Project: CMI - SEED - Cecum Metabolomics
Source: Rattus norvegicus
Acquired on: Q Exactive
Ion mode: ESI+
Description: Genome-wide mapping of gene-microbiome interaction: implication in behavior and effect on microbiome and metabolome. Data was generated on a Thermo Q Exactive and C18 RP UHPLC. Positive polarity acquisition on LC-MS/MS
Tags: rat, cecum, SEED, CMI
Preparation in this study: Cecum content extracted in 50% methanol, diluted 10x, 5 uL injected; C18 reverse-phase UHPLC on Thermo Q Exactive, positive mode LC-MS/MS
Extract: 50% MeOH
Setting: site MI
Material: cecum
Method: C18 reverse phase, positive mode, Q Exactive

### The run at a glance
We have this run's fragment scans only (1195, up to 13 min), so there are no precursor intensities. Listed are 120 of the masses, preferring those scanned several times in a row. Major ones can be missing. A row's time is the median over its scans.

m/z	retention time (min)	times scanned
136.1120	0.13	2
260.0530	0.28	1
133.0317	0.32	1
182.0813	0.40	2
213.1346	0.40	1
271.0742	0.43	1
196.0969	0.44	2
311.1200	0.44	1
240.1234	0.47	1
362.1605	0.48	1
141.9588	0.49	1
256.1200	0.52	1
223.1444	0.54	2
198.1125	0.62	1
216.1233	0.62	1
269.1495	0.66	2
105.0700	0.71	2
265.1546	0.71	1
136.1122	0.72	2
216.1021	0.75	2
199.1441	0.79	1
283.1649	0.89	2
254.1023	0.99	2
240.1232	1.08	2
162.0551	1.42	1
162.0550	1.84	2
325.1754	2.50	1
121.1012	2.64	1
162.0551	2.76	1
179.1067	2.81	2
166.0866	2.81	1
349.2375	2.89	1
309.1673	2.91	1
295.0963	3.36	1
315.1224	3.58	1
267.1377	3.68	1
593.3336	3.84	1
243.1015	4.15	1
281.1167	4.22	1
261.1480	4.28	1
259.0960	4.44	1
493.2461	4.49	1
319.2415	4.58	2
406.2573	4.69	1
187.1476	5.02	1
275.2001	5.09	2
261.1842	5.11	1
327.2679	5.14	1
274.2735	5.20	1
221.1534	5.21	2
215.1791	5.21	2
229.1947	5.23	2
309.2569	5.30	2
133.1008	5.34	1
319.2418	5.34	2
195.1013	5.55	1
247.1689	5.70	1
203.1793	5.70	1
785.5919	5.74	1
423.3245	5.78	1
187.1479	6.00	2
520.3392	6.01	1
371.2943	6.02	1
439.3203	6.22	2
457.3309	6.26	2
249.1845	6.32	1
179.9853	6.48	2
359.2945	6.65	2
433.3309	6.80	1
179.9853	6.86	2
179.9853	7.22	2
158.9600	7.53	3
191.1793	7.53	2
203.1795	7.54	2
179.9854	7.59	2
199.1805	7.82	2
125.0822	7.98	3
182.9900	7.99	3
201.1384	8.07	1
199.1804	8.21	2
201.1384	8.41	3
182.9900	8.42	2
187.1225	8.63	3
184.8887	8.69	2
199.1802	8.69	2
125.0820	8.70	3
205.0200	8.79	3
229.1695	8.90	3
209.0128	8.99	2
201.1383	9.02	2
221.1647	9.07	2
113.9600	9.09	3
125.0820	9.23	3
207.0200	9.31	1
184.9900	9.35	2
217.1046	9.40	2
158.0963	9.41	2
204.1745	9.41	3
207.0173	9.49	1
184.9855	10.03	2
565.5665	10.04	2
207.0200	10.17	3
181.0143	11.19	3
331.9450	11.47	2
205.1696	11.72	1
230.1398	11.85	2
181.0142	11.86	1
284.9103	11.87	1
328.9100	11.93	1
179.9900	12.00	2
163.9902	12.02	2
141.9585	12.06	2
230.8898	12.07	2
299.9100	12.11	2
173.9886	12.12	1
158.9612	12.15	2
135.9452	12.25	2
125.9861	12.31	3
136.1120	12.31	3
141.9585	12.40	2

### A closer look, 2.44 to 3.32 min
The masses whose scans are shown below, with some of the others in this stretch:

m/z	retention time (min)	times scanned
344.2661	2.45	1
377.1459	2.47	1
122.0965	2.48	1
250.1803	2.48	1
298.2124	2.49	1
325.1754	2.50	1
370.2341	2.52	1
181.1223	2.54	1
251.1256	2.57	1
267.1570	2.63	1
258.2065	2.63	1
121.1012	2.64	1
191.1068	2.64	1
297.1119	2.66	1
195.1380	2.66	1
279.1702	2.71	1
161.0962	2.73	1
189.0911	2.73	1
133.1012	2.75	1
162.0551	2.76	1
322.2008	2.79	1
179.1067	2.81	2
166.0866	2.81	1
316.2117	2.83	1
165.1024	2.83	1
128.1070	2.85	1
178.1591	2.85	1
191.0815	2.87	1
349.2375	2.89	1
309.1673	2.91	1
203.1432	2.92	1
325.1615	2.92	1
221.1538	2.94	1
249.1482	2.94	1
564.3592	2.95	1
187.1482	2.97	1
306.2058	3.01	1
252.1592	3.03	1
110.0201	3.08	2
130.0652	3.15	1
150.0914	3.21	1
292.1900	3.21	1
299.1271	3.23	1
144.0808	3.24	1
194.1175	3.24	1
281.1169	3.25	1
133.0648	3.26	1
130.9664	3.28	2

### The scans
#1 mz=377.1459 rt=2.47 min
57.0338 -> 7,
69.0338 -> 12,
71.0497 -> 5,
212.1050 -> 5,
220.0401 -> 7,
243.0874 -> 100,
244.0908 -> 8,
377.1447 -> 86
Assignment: Likely Riboflavin, Cc1cc2nc3c(=O)[nH]c(=O)nc-3n(CC(O)C(O)C(O)CO)c2cc1C (C17H20N4O6, [M+H]+). Confidence 0.89.
Candidates for C17H20N4O6 [M+H]+, with the chance of each: Riboflavin, Cc1cc2nc3c(=O)[nH]c(=O)nc-3n(CC(O)C(O)C(O)CO)c2cc1C (89%); other (11%)
Fragment ions: 57.0338 = C3H5O+; 69.0338 = C4H5O+; 71.0497 = C4H7O+; 243.0874 = C12H11N4O2+ (piece *n1c2nc(=O)[nH]c(=O)c-2nc2cc(C)c(C)cc21); 377.1447 = C17H21N4O6+ precursor

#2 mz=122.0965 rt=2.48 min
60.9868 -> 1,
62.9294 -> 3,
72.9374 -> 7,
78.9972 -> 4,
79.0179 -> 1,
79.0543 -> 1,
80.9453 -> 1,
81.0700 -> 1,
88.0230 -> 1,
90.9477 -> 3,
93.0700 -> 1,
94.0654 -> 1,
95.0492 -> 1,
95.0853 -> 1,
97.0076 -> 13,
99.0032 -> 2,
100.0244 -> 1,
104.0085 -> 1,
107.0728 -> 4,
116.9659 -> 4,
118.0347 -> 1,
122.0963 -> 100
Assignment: Tentative composition C8H12N+. A better scan would help confirm this.

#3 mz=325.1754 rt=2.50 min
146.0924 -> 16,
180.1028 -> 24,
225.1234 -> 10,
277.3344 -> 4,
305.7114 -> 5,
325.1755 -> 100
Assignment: Tentative composition C16H25N2O5+. A better scan would help confirm this. Confidence 0.78.
Fragment ions: 180.1028 = C10H14NO2+ (C6H11NO3 lost); 225.1234 = C11H17N2O3+ (C5H8O2 lost); 325.1755 = C16H25N2O5+ precursor

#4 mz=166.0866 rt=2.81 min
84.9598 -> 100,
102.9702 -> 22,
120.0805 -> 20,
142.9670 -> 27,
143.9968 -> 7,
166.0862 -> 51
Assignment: Ion formula C9H12NO2+; adduct and structure open. Much of the strong signal is not assigned to this ion.

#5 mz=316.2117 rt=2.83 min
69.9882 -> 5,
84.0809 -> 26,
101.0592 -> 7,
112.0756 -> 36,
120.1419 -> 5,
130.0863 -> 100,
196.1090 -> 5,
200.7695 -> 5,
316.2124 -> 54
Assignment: C16H30NO5+; most likely C16H29NO5 as [M+H]+. No structure assigned. Confidence 0.72.
Fragment ions: 84.0809 = C5H10N+; 101.0592 = C5H9O2+; 112.0756 = C6H10NO+; 130.0863 = C6H12NO2+ (C10H18O3 lost); 316.2124 = C16H30NO5+ precursor

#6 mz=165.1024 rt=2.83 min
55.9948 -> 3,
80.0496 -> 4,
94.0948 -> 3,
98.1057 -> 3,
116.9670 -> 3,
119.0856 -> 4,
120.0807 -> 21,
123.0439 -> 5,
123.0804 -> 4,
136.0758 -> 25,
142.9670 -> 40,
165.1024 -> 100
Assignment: Tentative composition C9H13N2O+. Confidence 0.87.
Candidates for C9H12N2O [M+H]+, with the chance of each: NC(=O)C(N)Cc1ccccc1 (38%); Kynuramine, NCCC(=O)c1ccccc1N (5%); other (57%)
Fragment ions: 80.0496 = C5H6N+ (C4H7NO lost); 120.0807 = C8H10N+ (CH3NO lost); 123.0804 = C8H11O+ (CH2N2 lost); 136.0758 = C8H10NO+ (CH3N lost); 165.1024 = C9H13N2O+ precursor

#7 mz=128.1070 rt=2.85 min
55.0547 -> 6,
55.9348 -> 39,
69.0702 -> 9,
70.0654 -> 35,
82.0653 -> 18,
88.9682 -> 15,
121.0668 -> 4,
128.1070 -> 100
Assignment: Tentative composition C7H14NO+. Confidence 0.78.
Fragment ions: 55.0547 = C4H7+ (C3H7NO lost); 69.0702 = C5H9+ (C2H5NO lost); 70.0654 = C4H8N+ (C3H6O lost); 82.0653 = C5H8N+ (C2H6O lost); 128.1070 = C7H14NO+ precursor

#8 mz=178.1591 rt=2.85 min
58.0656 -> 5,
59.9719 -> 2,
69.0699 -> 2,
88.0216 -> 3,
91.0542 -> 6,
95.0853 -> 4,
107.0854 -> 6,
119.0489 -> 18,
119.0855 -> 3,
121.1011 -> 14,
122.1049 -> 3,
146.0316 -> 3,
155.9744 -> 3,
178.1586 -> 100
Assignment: Tentative composition C12H20N+. Confidence 0.89.
Fragment ions: 58.0656 = C3H8N+ (C9H12 lost); 69.0699 = C5H9+ (C7H11N lost); 91.0542 = C7H7+ (C5H13N lost); 95.0853 = C7H11+ (C5H9N lost); 107.0854 = C8H11+ (C4H9N lost); 119.0855 = C9H11+ (C3H9N lost); 121.1011 = C9H13+ (C3H7N lost); 178.1586 = C12H20N+ precursor

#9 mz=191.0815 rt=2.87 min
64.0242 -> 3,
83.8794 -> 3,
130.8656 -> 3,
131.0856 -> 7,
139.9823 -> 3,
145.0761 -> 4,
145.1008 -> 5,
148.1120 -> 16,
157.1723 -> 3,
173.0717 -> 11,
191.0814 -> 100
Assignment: Tentative composition C10H11N2O2+.

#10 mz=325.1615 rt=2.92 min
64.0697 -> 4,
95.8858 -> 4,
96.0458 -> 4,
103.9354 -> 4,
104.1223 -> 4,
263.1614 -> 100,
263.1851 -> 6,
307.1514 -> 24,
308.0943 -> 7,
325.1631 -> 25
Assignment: Ion formula C15H26NaO6+; adduct and structure open. A better scan would help confirm this. Confidence 0.93.
Fragment ions: 263.1614 = C14H24NaO3+ (CH2O3 lost); 307.1514 = C15H24NaO5+ (H2O lost); 325.1631 = C15H26NaO6+ precursor

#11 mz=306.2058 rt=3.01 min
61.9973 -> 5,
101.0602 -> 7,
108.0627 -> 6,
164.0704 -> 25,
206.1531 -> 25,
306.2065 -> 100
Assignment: C18H28NO3+; most likely C18H27NO3 as [M+H]+. No structure assigned. Confidence 0.81.
Fragment ions: 101.0602 = C5H9O2+; 164.0704 = C9H10NO2+ (C9H18O lost); 206.1531 = C13H20NO+ (C5H8O2 lost); 306.2065 = C18H28NO3+ precursor

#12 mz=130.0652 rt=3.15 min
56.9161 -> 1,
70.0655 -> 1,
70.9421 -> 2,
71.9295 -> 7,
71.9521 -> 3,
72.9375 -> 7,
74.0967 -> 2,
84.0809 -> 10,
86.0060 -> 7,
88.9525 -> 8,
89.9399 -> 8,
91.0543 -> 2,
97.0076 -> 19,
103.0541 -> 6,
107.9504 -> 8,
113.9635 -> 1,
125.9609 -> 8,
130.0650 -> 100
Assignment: Tentative composition C9H8N+. A better scan would help confirm this.

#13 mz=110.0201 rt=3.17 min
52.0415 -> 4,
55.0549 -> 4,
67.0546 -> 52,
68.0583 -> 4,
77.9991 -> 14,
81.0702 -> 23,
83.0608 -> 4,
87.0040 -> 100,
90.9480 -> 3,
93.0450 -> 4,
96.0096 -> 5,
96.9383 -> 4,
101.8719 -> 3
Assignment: Reads as inorganic or metal-containing ion. A better scan would help confirm this. Confidence 0.90.

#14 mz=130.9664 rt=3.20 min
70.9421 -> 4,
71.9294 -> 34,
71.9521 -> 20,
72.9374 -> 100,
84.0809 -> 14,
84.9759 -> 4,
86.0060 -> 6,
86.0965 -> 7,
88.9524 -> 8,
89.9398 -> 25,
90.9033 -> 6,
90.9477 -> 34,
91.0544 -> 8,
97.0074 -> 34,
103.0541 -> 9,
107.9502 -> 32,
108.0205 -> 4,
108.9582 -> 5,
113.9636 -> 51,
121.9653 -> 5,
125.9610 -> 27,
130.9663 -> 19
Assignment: Reads as inorganic or metal-containing ion. Confidence 0.80.

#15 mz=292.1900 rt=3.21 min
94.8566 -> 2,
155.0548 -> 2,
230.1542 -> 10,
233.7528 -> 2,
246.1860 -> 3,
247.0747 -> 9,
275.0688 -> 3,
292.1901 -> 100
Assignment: Ion formula C17H26NO3+; adduct and structure open. A better scan would help confirm this.

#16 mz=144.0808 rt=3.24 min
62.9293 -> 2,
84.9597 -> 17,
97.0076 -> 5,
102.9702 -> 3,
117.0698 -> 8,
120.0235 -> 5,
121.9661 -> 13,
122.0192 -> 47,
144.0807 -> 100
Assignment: Tentative composition C10H10N+. May be an in-source fragment.

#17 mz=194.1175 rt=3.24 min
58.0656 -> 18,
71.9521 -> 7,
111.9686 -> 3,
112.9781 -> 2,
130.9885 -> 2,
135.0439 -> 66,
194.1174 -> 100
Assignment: [M]+ of C11H16NO2; best candidate, uncertain: (4-carboxyphenyl)methyl-trimethylazanium, C[N+](C)(C)Cc1ccc(C(=O)O)cc1. Confidence 0.57.
Candidates for C11H16NO2 [M]+, with the chance of each: (4-carboxyphenyl)methyl-trimethylazanium, C[N+](C)(C)Cc1ccc(C(=O)O)cc1 (57%); (3-carboxyphenyl)methyl-trimethylazanium, C[N+](C)(C)Cc1cccc(C(=O)O)c1 (6%); other (37%)
Fragment ions: 58.0656 = C3H8N+ (C8H8O2 lost); 135.0439 = C8H7O2+ (C3H9N lost); 194.1174 = C11H16NO2+ precursor

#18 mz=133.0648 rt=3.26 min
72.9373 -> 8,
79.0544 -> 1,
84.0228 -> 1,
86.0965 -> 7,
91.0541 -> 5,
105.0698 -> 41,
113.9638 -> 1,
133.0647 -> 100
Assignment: Neutral losses: CO to 105.0698, C2H2O to 91.0541. Low-mass fragments fit 105.0698 C8H9+, 91.0541 C7H7+, 86.0965 C5H12N+. Commonly read as 86.0965 (leucine or isoleucine immonium), though other structures fit. No confident formula. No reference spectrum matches.

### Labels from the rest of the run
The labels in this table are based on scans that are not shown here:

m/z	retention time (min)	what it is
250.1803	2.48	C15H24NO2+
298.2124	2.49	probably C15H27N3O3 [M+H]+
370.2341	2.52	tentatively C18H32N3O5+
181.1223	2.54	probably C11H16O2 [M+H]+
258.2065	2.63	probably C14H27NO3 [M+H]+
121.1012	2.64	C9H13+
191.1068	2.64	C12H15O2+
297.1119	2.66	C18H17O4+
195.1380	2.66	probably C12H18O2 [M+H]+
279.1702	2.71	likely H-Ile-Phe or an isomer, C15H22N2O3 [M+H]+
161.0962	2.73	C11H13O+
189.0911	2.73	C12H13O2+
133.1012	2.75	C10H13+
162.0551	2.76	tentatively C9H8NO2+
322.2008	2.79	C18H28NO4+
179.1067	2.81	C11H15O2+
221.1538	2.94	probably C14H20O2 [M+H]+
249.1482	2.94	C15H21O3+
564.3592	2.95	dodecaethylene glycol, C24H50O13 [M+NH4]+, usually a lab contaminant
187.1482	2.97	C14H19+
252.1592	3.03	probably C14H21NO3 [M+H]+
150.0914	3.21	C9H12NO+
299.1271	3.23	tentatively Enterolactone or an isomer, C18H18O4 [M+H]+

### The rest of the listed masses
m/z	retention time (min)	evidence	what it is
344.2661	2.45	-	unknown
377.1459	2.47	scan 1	likely Riboflavin, C17H20N4O6 [M+H]+
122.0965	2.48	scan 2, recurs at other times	tentatively C8H12N+ (perhaps background, or a peak's tail)
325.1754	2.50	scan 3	tentatively C16H25N2O5+
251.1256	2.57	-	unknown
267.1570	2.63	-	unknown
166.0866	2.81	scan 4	probably C9H12NO2+ (the spectrum may be mixed)
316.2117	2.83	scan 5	probably C16H29NO5 [M+H]+
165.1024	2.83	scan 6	tentatively C9H13N2O+
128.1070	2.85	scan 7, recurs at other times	tentatively C7H14NO+ (perhaps background, or a peak's tail)
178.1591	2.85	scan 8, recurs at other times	tentatively C12H20N+ (perhaps background, or a peak's tail)
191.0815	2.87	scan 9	tentatively C10H11N2O2+
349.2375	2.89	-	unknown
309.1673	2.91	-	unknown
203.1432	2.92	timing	probably [M+H-H2O]+ of the molecule that gives 221.1538 (C14H20O2)
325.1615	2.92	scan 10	probably C15H26NaO6+
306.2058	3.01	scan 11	probably C18H27NO3 [M+H]+
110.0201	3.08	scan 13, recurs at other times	probably an inorganic or metal-containing ion (perhaps background, or a peak's tail)
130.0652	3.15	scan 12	tentatively C9H8N+
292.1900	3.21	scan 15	probably C17H26NO3+
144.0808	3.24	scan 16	tentatively C10H10N+
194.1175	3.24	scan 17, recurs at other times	tentatively (4-carboxyphenyl)methyl-trimethylazanium, C11H16NO2 [M]+, usually a lab contaminant (perhaps background, or a peak's tail)
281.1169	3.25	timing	probably [M+H-H2O]+ of the molecule that gives 299.1271 (tentatively Enterolactone or an isomer)
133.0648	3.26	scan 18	unknown
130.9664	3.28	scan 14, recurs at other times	probably an inorganic or metal-containing ion (perhaps background, or a peak's tail)

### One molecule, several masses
- At 2.94 min, 2 masses probably come from one molecule, C14H20O2: 221.1538 [M+H]+ and 203.1432 [M+H-H2O]+.
- At 3.23 min, 2 masses probably come from one molecule, tentatively Enterolactone or an isomer (C18H18O4): 299.1271 [M+H]+ and 281.1169 [M+H-H2O]+.